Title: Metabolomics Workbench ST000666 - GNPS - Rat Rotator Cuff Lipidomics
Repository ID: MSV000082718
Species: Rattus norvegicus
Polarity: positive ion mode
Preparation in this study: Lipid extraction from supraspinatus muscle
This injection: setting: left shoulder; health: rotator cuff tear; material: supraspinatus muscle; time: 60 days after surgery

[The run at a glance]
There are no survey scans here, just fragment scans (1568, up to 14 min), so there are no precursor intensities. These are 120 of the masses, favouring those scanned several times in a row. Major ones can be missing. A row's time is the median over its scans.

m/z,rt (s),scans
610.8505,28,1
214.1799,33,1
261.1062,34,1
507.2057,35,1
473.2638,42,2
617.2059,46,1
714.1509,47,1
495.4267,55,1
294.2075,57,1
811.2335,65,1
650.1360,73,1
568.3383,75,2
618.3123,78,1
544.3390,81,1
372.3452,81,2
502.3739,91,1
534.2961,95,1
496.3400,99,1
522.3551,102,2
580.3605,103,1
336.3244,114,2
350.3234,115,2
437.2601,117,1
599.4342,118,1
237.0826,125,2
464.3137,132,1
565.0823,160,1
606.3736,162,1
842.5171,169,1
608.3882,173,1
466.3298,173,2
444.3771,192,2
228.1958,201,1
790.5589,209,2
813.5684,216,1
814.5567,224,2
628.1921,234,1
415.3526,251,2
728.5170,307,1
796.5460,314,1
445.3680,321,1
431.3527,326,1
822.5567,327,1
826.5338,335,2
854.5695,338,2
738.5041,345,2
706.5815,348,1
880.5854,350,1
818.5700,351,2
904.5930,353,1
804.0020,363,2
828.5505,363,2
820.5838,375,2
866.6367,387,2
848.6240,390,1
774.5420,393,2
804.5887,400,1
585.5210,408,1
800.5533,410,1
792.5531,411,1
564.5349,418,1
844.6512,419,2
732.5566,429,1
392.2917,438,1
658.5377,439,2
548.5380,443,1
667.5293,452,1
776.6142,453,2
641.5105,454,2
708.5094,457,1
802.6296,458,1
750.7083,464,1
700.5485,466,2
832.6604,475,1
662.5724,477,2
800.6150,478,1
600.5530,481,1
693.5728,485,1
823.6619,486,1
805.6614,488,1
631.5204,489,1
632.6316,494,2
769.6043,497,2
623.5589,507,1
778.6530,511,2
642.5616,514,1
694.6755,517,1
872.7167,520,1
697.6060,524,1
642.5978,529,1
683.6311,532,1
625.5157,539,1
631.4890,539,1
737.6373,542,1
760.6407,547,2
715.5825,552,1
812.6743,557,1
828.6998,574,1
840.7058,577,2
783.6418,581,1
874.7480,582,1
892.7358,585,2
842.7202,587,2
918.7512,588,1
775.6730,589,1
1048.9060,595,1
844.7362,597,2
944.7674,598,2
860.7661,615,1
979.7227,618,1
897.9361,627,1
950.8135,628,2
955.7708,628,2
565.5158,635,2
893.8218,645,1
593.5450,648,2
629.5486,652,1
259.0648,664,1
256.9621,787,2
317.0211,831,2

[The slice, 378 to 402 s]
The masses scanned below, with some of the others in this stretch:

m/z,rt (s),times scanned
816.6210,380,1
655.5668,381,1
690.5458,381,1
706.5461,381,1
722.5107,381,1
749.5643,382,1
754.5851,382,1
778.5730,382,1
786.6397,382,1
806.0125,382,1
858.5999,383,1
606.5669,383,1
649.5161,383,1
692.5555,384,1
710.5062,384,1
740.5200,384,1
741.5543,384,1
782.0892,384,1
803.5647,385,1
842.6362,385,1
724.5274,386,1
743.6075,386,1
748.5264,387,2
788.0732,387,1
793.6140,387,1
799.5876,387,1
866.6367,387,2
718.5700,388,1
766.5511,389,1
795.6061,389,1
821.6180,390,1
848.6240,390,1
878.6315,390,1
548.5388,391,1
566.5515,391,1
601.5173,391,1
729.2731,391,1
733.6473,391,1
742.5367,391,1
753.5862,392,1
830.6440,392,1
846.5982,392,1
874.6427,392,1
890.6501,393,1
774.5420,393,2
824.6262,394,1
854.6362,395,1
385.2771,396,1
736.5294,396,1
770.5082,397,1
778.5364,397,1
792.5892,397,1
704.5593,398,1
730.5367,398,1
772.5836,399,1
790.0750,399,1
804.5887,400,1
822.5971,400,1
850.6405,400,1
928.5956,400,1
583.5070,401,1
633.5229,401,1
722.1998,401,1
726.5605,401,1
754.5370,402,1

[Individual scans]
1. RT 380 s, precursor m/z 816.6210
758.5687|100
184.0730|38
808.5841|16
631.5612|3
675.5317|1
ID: Best ion formula, uncertain: C44H87N3O8P+. This ion alone may not settle the call. Estimated probability 0.53.
Fragment ions:
- m/z 184.0730 C5H15NO4P+
- m/z 758.5687 C42H81NO8P+ loss of C2H6N2

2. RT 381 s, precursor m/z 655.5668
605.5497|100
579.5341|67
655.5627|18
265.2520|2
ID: Likely inorganic or metal-containing ion. This scan alone may not settle the call. Estimated probability 0.77.

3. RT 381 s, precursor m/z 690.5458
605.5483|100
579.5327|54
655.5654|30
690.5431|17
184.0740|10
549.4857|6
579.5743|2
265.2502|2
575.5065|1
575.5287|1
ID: Likely inorganic or metal-containing ion. Estimated probability 0.65.

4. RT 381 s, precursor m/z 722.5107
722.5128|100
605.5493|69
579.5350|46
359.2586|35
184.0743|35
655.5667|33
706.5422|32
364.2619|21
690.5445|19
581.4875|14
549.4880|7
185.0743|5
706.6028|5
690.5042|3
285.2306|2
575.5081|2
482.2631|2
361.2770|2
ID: Composition C41H73NO7P+; not identified further. Estimated probability 0.97. Likely class: Glycerophospholipids.
Fragment ions:
- m/z 184.0743 C5H15NO4P+
- m/z 359.2586 C23H35O3+
- m/z 364.2619 C18H39NO4P+
- m/z 549.4880 C35H65O4+ loss of C6H8NO3P
- m/z 579.5350 C37H71O4+ loss of C4H2NO3P
- m/z 605.5493 C39H73O4+ loss of C2NO3P
- m/z 722.5128 precursor

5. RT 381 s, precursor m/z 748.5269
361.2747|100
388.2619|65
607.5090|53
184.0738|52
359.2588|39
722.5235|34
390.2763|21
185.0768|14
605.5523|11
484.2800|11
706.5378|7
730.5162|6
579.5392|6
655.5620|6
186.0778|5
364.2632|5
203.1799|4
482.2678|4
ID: Composition C43H75NO7P+; not identified further. Estimated probability 1.00. Likely class: Glycerophospholipids.
Fragment ions:
- m/z 184.0738 C5H15NO4P+
- m/z 203.1799 C15H23+
- m/z 359.2588 C23H35O3+
- m/z 361.2747 C23H37O3+
- m/z 390.2763 C20H41NO4P+
- m/z 605.5523 C39H73O4+ loss of C4H2NO3P
- m/z 607.5090 C41H67O3+ loss of C2H8NO4P
- m/z 722.5235 C42H75O7P+•
- m/z 730.5162 C43H73NO6P+ loss of H2O

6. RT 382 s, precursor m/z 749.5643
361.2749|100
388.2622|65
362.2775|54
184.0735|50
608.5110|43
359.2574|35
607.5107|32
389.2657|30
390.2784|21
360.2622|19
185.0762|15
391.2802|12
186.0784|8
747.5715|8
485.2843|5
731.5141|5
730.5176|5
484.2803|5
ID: Tentative formulas, best first: C43H77N2O8+, score 0.14. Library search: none.

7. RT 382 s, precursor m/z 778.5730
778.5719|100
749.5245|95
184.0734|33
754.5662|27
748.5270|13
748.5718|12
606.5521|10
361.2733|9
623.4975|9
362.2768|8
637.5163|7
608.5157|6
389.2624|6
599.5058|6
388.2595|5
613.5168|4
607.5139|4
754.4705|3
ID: Best ion formula, uncertain: C45H81NO7P+.

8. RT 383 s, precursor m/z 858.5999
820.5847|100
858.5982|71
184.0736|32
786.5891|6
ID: Ion C50H85NO8P+, likely [M+H]+ of C50H84NO8P; structure open. Estimated probability 0.82. Likely class: Glycerophospholipids.
Fragment ions:
- m/z 184.0736 C5H15NO4P+
- m/z 820.5847 C47H83NO8P+ loss of C3H2
- m/z 858.5982 precursor

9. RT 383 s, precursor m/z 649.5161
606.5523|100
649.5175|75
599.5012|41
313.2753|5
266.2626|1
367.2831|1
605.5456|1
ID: Best ion formula, uncertain: C43H69O4+. This scan alone may not settle the call.

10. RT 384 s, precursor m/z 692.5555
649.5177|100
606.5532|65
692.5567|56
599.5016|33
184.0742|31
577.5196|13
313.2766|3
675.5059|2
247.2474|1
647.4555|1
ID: Likely inorganic or metal-containing ion. Estimated probability 0.80.

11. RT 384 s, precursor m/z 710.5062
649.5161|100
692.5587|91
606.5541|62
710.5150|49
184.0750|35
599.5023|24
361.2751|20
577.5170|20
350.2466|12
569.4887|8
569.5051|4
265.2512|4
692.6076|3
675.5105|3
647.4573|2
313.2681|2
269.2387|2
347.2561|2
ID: Best ion formula, uncertain: C40H73NO7P+. This scan alone may not settle the call.

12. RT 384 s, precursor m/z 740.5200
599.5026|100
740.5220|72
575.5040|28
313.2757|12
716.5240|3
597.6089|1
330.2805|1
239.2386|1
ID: PE 36:4, C41H74NO8P, [M+H]+; phosphatidylethanolamine by its class-specific fragments. Sum composition; the individual chains are not resolved.
Fragment ions:
- m/z 313.2757 C19H37O3+
- m/z 575.5040 C37H67O4+ loss of C4H8NO4P
- m/z 599.5026 C39H67O4+ loss of C2H8NO4P
- m/z 740.5220 precursor

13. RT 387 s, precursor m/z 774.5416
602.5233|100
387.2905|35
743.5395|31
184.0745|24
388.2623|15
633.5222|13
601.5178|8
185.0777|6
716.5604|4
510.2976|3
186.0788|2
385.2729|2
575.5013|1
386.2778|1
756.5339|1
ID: Best ion formula, uncertain: C45H77NO7P+.

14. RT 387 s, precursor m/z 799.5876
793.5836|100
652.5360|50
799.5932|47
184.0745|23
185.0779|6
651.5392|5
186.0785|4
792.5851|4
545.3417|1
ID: Best ion formula, uncertain: C42H85N2NaO8P+. This ion alone may not settle the call.

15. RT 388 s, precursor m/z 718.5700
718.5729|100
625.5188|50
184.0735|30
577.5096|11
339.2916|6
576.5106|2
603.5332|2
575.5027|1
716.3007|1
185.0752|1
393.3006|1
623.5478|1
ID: Level 3: PC O-32:1 | C40H80NO7P | [M+H]+.
Fragment ions:
- m/z 184.0735 C5H15NO4P+
- m/z 339.2916 C21H39O3+
- m/z 625.5188 C34H74O7P+ loss of C6H7N
- m/z 718.5729 precursor

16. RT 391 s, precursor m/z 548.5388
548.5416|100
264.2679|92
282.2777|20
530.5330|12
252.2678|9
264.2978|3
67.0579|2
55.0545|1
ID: Composition C36H70NO2+; not identified further. Estimated probability 1.00. Likely class: Sphingolipids.
Fragment ions:
- m/z 252.2678 C17H34N+
- m/z 264.2679 C18H34N+
- m/z 530.5330 C36H68NO+ loss of H2O
- m/z 548.5416 precursor

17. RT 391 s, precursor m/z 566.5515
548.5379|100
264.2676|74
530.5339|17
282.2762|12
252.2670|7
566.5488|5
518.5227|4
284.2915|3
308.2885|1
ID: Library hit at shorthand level: Cer 18:1;O2/18:0 | C36H71NO3 | [M+H]+. Double-bond positions are not determined. Class: ceramide.
Fragment ions:
- m/z 264.2676 C18H34N+
- m/z 548.5379 C36H70NO2+ loss of H2O
- m/z 566.5488 precursor

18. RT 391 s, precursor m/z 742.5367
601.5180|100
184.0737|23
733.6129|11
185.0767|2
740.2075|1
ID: Composition C41H77NO8P+; not identified further. Estimated probability 0.93. Likely class: Glycerophospholipids.
Fragment ions:
- m/z 184.0737 C5H15NO4P+
- m/z 601.5180 C39H69O4+ loss of C2H8NO4P

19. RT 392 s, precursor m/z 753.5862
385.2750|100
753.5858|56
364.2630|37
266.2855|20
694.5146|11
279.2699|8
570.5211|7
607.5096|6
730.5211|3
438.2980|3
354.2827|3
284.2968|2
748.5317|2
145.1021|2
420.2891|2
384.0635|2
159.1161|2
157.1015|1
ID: A weak lead: SM 36:1;O2, C41H83N2O6P, [M+Na]+. Estimated probability 0.65.
Fragment ions:
- m/z 266.2855 C18H36N+
- m/z 279.2699 C19H35O+
- m/z 570.5211 C36H69NNaO2+ loss of C5H14NO4P
- m/z 694.5146 C38H74NNaO6P+ loss of C3H9N
- m/z 753.5858 precursor

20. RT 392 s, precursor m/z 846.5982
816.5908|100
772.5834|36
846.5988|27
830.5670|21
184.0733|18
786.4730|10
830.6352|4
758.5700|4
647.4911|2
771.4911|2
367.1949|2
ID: Best ion formula, uncertain: C49H85NO8P+.
Fragment ions:
- m/z 184.0733 C5H15NO4P+
- m/z 816.5908 C48H83NO7P+ loss of CH2O
- m/z 830.5670 C48H81NO8P+ loss of CH4
- m/z 846.5988 precursor

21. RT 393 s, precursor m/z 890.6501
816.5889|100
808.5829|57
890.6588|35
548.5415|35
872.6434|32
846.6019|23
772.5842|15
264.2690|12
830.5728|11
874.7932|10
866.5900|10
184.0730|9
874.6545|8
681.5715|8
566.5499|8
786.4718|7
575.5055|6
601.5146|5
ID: A weak lead: Hex2Cer 36:1;O2, C48H91NO13, [M+H]+. Estimated probability 0.56.
Fragment ions:
- m/z 264.2690 C18H34N+
- m/z 548.5415 C36H70NO2+
- m/z 566.5499 C36H72NO3+
- m/z 575.5055 C37H67O4+
- m/z 772.5842 C47H80O8+•
- m/z 808.5829 C42H82NO13+ loss of C6H10
- m/z 816.5889 C44H82NO12+ loss of C4H10O
- m/z 830.5728 C45H82O13+•
- m/z 872.6434 C48H90NO12+ loss of H2O
- m/z 890.6588 precursor

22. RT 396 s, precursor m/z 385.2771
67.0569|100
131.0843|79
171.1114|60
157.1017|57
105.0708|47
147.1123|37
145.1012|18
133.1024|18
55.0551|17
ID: Small ions: 157.1017 C12H13+, 147.1123 C6H15N2O2+, 145.1012 C11H13+, 105.0708 C8H9+, 55.0551 C4H7+. No formula scored well. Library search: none.

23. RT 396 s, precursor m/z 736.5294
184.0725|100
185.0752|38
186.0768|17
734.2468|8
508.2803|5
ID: [M+H]+ of PC O-34:6, C42H74NO7P (rule-based lipid annotation).
Fragment ions:
- m/z 508.2803 C27H43NO6P+

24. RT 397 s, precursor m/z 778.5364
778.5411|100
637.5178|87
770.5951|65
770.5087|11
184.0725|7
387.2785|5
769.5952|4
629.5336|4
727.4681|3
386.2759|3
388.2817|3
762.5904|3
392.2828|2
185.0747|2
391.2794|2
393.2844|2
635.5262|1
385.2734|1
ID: Composition C44H77NO8P+; not identified further.

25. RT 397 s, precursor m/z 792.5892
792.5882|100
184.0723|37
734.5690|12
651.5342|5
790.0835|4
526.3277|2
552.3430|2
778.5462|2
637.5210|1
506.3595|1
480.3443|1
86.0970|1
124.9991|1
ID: ether phosphatidylcholine; PC O-38:6; C46H82NO7P; [M+H]+.
Fragment ions:
- m/z 526.3277 C28H49NO6P+
- m/z 552.3430 C30H51NO6P+
- m/z 792.5882 precursor

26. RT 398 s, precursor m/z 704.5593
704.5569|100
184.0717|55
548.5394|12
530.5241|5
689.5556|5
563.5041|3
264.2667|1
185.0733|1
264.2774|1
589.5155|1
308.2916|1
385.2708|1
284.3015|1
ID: Composition C39H79NO7P+; not identified further. This scan alone may not settle the call.

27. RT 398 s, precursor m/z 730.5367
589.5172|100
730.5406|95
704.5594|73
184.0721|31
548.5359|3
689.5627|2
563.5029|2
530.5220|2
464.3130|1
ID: Best ion formula, uncertain: C40H77NO8P+.

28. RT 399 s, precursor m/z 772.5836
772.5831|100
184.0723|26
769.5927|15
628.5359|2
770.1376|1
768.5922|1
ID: Best ion formula, uncertain: C43H83NO8P+. Estimated probability 0.89. Likely class: Glycerophospholipids.

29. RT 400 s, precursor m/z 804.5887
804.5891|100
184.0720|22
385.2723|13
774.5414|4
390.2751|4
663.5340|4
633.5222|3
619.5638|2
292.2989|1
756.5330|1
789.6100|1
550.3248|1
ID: Best ion formula, uncertain: C47H83NO7P+. Estimated probability 0.79. Likely class: Glycerophospholipids.
Fragment ions:
- m/z 292.2989 C20H38N+
- m/z 390.2751 C20H41NO4P+
- m/z 619.5638 C40H75O4+ loss of C7H8NO3P
- m/z 774.5414 C45H77NO7P+ loss of C2H6
- m/z 804.5891 precursor

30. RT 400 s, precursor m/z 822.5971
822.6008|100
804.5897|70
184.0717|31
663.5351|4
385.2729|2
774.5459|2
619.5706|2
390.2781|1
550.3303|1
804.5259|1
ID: Best ion formula, uncertain: C47H85NO8P+. Estimated probability 0.68.
Fragment ions:
- m/z 804.5897 C47H83NO7P+ loss of H2O
- m/z 822.6008 precursor

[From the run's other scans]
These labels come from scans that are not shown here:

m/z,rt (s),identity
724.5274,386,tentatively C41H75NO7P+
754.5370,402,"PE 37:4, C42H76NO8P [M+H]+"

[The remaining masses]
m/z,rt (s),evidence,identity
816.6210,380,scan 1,tentatively C44H87N3O8P+
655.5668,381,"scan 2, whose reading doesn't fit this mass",no label
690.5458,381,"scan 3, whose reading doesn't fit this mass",no label
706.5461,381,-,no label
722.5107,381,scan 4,C41H73NO7P+
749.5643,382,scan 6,no label
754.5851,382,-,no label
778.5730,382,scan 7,tentatively C45H81NO7P+
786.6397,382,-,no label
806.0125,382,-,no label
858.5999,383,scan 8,probably C50H84NO8P [M+H]+
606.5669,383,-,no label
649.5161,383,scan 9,tentatively C43H69O4+
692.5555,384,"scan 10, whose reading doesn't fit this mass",no label
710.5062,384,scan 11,tentatively C40H73NO7P+
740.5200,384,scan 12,"PE 36:4, C41H74NO8P [M+H]+"
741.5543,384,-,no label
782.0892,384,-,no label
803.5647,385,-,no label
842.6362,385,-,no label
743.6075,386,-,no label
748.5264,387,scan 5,C43H75NO7P+
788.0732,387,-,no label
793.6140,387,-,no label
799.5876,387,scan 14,tentatively C42H85N2NaO8P+
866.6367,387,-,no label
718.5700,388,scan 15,"PC O-32:1, C40H80NO7P [M+H]+"
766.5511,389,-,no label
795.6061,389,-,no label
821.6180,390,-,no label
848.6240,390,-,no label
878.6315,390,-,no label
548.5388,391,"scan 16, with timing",probably [M+H-H2O]+ of the molecule that gives 566.5515 (putatively Cer 18:1;O2/18:0)
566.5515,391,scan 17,"putatively Cer 18:1;O2/18:0, C36H71NO3 [M+H]+"
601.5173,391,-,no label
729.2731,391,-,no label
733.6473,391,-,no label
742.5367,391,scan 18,C41H77NO8P+
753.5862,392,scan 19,"tentatively SM 36:1;O2, C41H83N2O6P [M+Na]+"
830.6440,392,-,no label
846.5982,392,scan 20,tentatively C49H85NO8P+
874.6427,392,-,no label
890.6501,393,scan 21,"tentatively Hex2Cer 36:1;O2, C48H91NO13 [M+H]+"
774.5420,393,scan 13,tentatively C45H77NO7P+
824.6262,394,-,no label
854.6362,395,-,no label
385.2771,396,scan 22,no label
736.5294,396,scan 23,"PC O-34:6, C42H74NO7P [M+H]+"
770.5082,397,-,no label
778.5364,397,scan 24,probably C44H77NO8P+
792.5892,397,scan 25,"PC O-38:6, C46H82NO7P [M+H]+"
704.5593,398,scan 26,probably C39H79NO7P+
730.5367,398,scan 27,tentatively C40H77NO8P+
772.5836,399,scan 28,tentatively C43H83NO8P+
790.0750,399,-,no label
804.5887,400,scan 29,tentatively C47H83NO7P+
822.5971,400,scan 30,tentatively C47H85NO8P+
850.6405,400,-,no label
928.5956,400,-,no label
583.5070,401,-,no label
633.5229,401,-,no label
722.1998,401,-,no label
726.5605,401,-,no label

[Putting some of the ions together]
- At 391 s, 2 masses probably come from one molecule, putatively Cer 18:1;O2/18:0 (C36H71NO3): 566.5515 [M+H]+ and 548.5388 [M+H-H2O]+.